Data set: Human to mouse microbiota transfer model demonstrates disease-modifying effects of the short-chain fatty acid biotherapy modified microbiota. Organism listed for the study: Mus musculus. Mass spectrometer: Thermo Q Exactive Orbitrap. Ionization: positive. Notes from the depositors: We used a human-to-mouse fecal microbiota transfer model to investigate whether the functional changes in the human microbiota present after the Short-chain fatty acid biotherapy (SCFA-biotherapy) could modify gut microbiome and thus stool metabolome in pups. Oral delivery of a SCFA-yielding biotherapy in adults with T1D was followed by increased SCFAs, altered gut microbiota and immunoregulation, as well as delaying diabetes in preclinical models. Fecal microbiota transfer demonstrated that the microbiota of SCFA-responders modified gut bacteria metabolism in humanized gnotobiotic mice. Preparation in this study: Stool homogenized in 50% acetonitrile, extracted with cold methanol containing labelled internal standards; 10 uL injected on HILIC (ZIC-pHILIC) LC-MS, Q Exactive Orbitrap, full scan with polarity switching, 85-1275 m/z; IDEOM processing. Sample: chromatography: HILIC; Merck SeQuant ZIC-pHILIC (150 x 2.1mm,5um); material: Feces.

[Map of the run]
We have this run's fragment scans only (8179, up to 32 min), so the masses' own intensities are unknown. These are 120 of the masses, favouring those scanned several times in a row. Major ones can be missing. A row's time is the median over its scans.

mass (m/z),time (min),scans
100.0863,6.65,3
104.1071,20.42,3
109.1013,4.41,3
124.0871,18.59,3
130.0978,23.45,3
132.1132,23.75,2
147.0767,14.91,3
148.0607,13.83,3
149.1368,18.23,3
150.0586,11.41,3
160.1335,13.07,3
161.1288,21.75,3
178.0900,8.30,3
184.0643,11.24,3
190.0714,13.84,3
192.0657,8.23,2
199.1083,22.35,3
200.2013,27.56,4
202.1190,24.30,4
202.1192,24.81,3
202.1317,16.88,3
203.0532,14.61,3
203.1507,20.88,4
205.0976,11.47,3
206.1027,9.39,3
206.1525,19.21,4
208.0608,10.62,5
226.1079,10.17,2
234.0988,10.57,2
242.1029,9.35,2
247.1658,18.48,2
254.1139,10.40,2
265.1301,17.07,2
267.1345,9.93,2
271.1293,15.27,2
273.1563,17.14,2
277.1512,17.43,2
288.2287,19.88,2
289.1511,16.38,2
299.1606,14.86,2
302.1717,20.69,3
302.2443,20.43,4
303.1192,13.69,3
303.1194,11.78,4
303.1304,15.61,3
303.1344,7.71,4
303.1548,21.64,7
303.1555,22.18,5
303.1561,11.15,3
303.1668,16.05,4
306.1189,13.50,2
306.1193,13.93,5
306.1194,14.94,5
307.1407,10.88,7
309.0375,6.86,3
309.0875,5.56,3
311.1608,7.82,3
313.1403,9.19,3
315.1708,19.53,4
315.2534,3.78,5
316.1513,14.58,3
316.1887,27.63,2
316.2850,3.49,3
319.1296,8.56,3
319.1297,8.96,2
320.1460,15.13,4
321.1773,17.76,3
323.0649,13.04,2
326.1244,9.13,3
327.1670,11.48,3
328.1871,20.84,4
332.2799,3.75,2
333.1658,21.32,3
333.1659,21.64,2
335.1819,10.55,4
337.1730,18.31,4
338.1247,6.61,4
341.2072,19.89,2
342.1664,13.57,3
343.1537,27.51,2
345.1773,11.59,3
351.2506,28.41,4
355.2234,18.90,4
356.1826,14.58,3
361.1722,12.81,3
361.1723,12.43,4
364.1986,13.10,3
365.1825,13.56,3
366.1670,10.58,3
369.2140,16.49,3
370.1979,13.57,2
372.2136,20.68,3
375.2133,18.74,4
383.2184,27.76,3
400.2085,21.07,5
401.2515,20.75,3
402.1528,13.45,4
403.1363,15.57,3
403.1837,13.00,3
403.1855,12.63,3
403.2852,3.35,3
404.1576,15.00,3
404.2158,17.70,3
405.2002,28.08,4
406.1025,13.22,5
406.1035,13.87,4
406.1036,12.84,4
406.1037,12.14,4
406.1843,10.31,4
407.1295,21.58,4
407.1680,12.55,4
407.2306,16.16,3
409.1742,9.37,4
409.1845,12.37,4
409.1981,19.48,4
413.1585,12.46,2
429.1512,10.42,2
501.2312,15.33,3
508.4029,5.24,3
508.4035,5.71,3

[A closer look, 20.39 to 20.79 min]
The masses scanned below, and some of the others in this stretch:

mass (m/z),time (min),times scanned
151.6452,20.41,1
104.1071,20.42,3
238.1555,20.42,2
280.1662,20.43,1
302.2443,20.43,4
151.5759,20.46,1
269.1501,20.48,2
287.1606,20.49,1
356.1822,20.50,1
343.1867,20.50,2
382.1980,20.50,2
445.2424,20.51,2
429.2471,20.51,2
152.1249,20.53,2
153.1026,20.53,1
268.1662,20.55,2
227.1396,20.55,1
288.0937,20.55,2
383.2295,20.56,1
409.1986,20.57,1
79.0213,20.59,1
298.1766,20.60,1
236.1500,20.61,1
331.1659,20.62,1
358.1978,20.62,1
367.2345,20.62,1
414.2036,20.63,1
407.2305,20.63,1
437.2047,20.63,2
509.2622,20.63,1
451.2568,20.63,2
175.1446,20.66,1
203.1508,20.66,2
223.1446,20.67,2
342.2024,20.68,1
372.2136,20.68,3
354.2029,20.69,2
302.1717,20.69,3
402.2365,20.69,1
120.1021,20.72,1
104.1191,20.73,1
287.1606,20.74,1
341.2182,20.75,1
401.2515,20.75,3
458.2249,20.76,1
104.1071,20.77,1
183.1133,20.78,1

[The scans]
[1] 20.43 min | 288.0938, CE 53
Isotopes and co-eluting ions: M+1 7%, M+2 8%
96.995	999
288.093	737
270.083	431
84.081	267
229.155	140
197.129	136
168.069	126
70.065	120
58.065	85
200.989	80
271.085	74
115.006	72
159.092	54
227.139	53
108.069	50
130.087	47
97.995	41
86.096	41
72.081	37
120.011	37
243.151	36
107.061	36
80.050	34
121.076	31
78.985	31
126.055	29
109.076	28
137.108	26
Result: Mass differences fit H2O to 270.083. Ion formula probably C9H22NO5S2+.

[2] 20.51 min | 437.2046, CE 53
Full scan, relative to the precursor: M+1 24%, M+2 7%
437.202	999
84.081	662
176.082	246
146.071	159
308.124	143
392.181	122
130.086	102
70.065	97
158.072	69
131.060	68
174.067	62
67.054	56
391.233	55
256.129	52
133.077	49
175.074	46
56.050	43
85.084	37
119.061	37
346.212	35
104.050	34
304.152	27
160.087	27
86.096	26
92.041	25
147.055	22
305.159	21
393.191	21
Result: Fragments with one fitting formula: 158.072 C9H8N3+, 146.071 C8H8N3+, 130.086 C6H12NO2+, 84.081 C5H10N+, 70.065 C4H8N+. Often a marker: 84.081 (lysine or pipecolate immonium); isomers are possible. No formula scored well. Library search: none.

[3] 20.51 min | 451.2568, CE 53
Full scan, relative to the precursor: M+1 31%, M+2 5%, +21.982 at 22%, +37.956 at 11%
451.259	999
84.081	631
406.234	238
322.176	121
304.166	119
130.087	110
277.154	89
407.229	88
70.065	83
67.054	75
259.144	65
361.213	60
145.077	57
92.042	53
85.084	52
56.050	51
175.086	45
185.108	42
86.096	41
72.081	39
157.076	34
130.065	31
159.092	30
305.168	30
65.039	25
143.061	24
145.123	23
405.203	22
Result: Mass differences fit CH3NO to 406.234. Fragments with one fitting formula: 145.077 C9H9N2+, 130.087 C6H12NO2+, 84.081 C5H10N+, 70.065 C4H8N+, 67.054 C5H7+. Often a marker: 84.081 (lysine or pipecolate immonium); isomers are possible. No formula scored well. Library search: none.

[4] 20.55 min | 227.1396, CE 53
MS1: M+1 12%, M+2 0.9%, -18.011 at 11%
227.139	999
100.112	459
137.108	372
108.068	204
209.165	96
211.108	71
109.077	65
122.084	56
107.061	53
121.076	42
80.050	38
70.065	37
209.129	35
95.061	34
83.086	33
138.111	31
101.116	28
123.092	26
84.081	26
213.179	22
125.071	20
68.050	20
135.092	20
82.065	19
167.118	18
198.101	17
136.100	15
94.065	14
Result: Ion formula probably C11H19N2O3+.

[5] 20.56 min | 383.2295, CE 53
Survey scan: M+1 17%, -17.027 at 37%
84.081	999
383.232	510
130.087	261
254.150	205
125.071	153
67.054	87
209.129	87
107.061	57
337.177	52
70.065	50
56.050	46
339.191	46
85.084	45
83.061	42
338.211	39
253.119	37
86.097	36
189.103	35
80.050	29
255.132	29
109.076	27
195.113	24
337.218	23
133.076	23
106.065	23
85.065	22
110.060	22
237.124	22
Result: Assigned ions: 254.150 C12H20N3O3+, 130.087 C6H12NO2+, 125.071 C6H9N2O+, 84.081 C5H10N+. Ion C18H31N4O5+, likely [M+H]+ of C18H30N4O5; structure open.

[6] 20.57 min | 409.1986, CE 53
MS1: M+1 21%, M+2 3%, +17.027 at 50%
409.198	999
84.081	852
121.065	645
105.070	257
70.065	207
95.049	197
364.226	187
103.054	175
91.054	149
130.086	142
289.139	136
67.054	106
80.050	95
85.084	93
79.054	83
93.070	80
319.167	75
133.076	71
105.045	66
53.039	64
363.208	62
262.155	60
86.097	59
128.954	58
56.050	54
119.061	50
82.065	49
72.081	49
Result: Fragments with one fitting formula: 121.065 C8H9O+, 105.070 C8H9+, 95.049 C6H7O+, 84.081 C5H10N+, 70.065 C4H8N+. Often a marker: 84.081 (lysine or pipecolate immonium), 70.065 (proline immonium); isomers are possible. Candidate ion formulas, none certain: C20H29N2O7+ 0.14. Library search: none.

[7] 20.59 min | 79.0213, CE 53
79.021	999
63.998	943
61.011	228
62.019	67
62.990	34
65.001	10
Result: Mass differences fit H2O to 61.011. Dimethyl sulfoxide, C[S+](C)[O-]; C2H6OS, [M+H]+. No standard was run.
Chance of each structure for C2H6OS [M+H]+: 0.90 Dimethyl sulfoxide, C[S+](C)[O-] | 0.10 other

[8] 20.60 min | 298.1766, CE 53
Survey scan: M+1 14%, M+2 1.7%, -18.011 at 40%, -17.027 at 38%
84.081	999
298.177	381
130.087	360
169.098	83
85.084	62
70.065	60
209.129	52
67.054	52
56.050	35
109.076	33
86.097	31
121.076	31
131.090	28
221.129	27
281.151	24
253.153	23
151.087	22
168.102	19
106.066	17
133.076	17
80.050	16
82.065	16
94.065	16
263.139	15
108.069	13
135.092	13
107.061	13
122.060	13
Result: Peaks explained: 169.098 C8H13N2O2+, 130.087 C6H12NO2+, 84.081 C5H10N+. The ion is C14H24N3O4+.

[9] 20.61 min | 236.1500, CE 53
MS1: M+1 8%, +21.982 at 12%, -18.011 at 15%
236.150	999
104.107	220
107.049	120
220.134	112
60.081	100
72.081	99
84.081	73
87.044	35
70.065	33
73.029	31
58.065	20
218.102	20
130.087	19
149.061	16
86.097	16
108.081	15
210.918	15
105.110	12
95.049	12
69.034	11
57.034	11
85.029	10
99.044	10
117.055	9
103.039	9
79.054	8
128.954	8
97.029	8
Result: Mass differences fit C5H8O4 to 104.107. Ion formula probably C10H22NO5+. This spectrum alone may not be enough to confirm it.
Chance of each structure for C10H22NO5 [M]+: 0.05 C[N+](C)(C)CCOC1OCC(O)C(O)C1O (in silico) | 0.05 C[N+](C)(C)CCOC1OC(CO)C(O)C1O (in silico) | 0.90 other

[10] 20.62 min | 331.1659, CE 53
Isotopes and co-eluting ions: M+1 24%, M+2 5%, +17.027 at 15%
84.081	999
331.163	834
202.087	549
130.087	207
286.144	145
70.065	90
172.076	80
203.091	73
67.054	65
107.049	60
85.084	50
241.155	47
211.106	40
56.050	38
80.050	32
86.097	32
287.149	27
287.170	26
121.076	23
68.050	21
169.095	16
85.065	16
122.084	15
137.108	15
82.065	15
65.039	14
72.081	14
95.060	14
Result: Mass differences fit CH3NO to 286.144. Candidate ion formulas, none certain: C18H23N2O4+ 0.68. The first would be C18H22N2O4 as [M+H]+. Under C18H23N2O4+: assigned product ions: 286.144 C17H20NO3+, 202.087 C12H12NO2+, 172.076 C11H10NO+, 130.087 C6H12NO2+, 84.081 C5H10N+, 70.065 C4H8N+. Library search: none.

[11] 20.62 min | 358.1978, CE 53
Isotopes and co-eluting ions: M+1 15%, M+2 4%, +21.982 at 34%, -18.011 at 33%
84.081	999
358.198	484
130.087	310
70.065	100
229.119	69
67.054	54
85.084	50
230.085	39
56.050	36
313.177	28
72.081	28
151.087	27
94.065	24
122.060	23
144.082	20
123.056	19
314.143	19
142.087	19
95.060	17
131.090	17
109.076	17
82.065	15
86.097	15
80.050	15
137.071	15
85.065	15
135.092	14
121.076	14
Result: Ion formula probably C16H28N3O6+.

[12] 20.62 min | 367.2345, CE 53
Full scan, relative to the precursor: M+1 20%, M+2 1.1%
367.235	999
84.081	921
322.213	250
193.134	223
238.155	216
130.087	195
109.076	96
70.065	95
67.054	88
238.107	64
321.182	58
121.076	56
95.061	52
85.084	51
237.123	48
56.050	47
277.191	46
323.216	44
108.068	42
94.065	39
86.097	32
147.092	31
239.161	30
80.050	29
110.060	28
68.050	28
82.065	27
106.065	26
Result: Fragment formulas: 322.213 C17H28N3O3+, 238.155 C12H20N3O2+, 193.134 C11H17N2O+, 84.081 C5H10N+. Ion formula probably C18H31N4O4+.

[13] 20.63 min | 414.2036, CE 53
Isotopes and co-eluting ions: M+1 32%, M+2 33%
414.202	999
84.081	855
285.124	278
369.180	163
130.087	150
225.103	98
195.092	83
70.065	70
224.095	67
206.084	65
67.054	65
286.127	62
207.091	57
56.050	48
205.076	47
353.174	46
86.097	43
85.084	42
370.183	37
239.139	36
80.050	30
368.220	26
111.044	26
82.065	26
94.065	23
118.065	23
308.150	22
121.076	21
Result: Ion formula probably C22H28N3O5+.

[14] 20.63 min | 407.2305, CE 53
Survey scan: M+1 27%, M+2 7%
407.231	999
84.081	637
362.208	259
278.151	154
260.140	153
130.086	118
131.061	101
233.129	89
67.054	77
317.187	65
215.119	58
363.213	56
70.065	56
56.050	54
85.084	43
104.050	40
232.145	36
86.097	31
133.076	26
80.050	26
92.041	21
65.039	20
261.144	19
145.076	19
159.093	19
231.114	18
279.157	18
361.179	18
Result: Mass differences fit CH3NO to 362.208. Fragments with one fitting formula: 131.061 C8H7N2+, 130.086 C6H12NO2+, 84.081 C5H10N+, 70.065 C4H8N+, 67.054 C5H7+. Often a marker: 84.081 (lysine or pipecolate immonium); isomers are possible. No formula scored well. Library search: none.

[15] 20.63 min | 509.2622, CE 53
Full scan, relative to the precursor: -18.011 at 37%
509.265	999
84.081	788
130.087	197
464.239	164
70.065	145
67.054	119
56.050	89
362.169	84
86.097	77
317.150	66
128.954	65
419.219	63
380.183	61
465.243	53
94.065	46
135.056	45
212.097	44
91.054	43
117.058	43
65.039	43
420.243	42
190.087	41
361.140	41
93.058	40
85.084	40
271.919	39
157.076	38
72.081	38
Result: Fragments with one fitting formula: 130.087 C6H12NO2+, 84.081 C5H10N+, 70.065 C4H8N+, 67.054 C5H7+, 56.050 C3H6N+. Often a marker: 84.081 (lysine or pipecolate immonium), 70.065 (proline immonium); isomers are possible. No formula scored well. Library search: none.

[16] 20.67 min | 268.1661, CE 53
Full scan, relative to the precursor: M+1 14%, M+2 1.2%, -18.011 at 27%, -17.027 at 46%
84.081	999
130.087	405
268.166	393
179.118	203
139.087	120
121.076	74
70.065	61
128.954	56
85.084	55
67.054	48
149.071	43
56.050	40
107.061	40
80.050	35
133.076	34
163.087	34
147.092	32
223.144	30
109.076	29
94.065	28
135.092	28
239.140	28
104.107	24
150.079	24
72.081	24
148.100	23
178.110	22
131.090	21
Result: Ion formula probably C13H22N3O3+.

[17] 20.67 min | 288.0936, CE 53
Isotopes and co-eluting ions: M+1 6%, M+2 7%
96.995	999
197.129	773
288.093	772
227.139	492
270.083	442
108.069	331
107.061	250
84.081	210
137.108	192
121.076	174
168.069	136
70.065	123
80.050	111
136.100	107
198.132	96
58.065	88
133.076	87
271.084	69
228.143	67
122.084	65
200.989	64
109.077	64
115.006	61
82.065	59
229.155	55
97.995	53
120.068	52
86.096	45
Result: Mass differences fit H2O to 270.083. Fragments with one fitting formula: 133.076 C8H9N2+, 84.081 C5H10N+, 80.050 C5H6N+, 70.065 C4H8N+, 58.065 C3H8N+. Often a marker: 84.081 (lysine or pipecolate immonium); isomers are possible. No formula scored well. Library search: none.

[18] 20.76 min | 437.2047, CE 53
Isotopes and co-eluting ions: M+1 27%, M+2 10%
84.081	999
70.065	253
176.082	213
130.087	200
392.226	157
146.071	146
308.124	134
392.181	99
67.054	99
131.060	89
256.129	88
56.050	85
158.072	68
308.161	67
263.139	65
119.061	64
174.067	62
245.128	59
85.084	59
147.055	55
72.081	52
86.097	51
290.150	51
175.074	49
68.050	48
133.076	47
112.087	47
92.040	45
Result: Fragments with one fitting formula: 146.071 C8H8N3+, 130.087 C6H12NO2+, 84.081 C5H10N+, 70.065 C4H8N+, 67.054 C5H7+. Often a marker: 84.081 (lysine or pipecolate immonium), 70.065 (proline immonium); isomers are possible. Candidate ion formulas, none certain: C20H29N4O7+ 0.19. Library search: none.

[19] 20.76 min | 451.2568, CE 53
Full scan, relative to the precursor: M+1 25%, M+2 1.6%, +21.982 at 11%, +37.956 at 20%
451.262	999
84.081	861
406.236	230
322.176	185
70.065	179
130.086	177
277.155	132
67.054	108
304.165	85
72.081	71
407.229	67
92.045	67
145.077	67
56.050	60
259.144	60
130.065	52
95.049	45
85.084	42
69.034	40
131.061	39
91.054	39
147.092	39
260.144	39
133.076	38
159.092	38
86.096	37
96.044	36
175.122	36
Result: Mass differences fit CH3NO to 406.236. Fragments with one fitting formula: 130.086 C6H12NO2+, 84.081 C5H10N+, 72.081 C4H10N+, 70.065 C4H8N+, 67.054 C5H7+. Often a marker: 84.081 (lysine or pipecolate immonium), 70.065 (proline immonium); isomers are possible. No formula scored well. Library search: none.

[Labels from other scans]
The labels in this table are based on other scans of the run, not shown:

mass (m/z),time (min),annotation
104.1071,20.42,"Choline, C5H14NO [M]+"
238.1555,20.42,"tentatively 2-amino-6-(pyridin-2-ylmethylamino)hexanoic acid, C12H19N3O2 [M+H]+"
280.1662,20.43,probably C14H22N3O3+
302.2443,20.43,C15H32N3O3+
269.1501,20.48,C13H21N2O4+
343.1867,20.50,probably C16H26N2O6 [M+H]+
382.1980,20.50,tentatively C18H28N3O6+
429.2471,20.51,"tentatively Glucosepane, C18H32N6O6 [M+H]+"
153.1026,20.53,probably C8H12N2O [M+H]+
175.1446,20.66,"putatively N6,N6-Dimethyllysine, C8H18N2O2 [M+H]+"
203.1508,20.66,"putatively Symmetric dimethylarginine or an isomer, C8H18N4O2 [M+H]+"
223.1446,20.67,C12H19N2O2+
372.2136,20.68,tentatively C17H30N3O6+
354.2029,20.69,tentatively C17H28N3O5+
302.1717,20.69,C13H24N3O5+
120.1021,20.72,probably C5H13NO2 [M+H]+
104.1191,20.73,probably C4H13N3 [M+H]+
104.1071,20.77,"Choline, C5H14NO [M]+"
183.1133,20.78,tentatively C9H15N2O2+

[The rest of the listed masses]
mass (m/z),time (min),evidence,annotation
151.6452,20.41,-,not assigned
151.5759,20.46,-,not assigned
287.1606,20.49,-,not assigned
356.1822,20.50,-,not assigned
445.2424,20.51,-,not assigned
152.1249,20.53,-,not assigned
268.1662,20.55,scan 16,tentatively C13H22N3O3+
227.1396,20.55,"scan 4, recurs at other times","tentatively C11H19N2O3+ (perhaps background, or a peak's tail)"
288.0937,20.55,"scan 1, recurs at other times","tentatively C9H22NO5S2+ (perhaps background, or a peak's tail)"
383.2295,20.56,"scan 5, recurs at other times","probably C18H30N4O5 [M+H]+ (perhaps background, or a peak's tail)"
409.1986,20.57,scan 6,not assigned
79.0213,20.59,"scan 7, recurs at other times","Dimethyl sulfoxide, C2H6OS [M+H]+, usually a lab contaminant (perhaps background, or a peak's tail)"
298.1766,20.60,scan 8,C14H24N3O4+
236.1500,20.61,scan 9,tentatively C10H22NO5+
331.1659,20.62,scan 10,not assigned
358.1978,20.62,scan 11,tentatively C16H28N3O6+
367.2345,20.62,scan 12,tentatively C18H31N4O4+
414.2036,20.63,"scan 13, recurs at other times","tentatively C22H28N3O5+ (perhaps background, or a peak's tail)"
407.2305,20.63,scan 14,not assigned
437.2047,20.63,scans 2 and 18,not assigned
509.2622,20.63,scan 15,not assigned
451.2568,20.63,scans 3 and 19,not assigned
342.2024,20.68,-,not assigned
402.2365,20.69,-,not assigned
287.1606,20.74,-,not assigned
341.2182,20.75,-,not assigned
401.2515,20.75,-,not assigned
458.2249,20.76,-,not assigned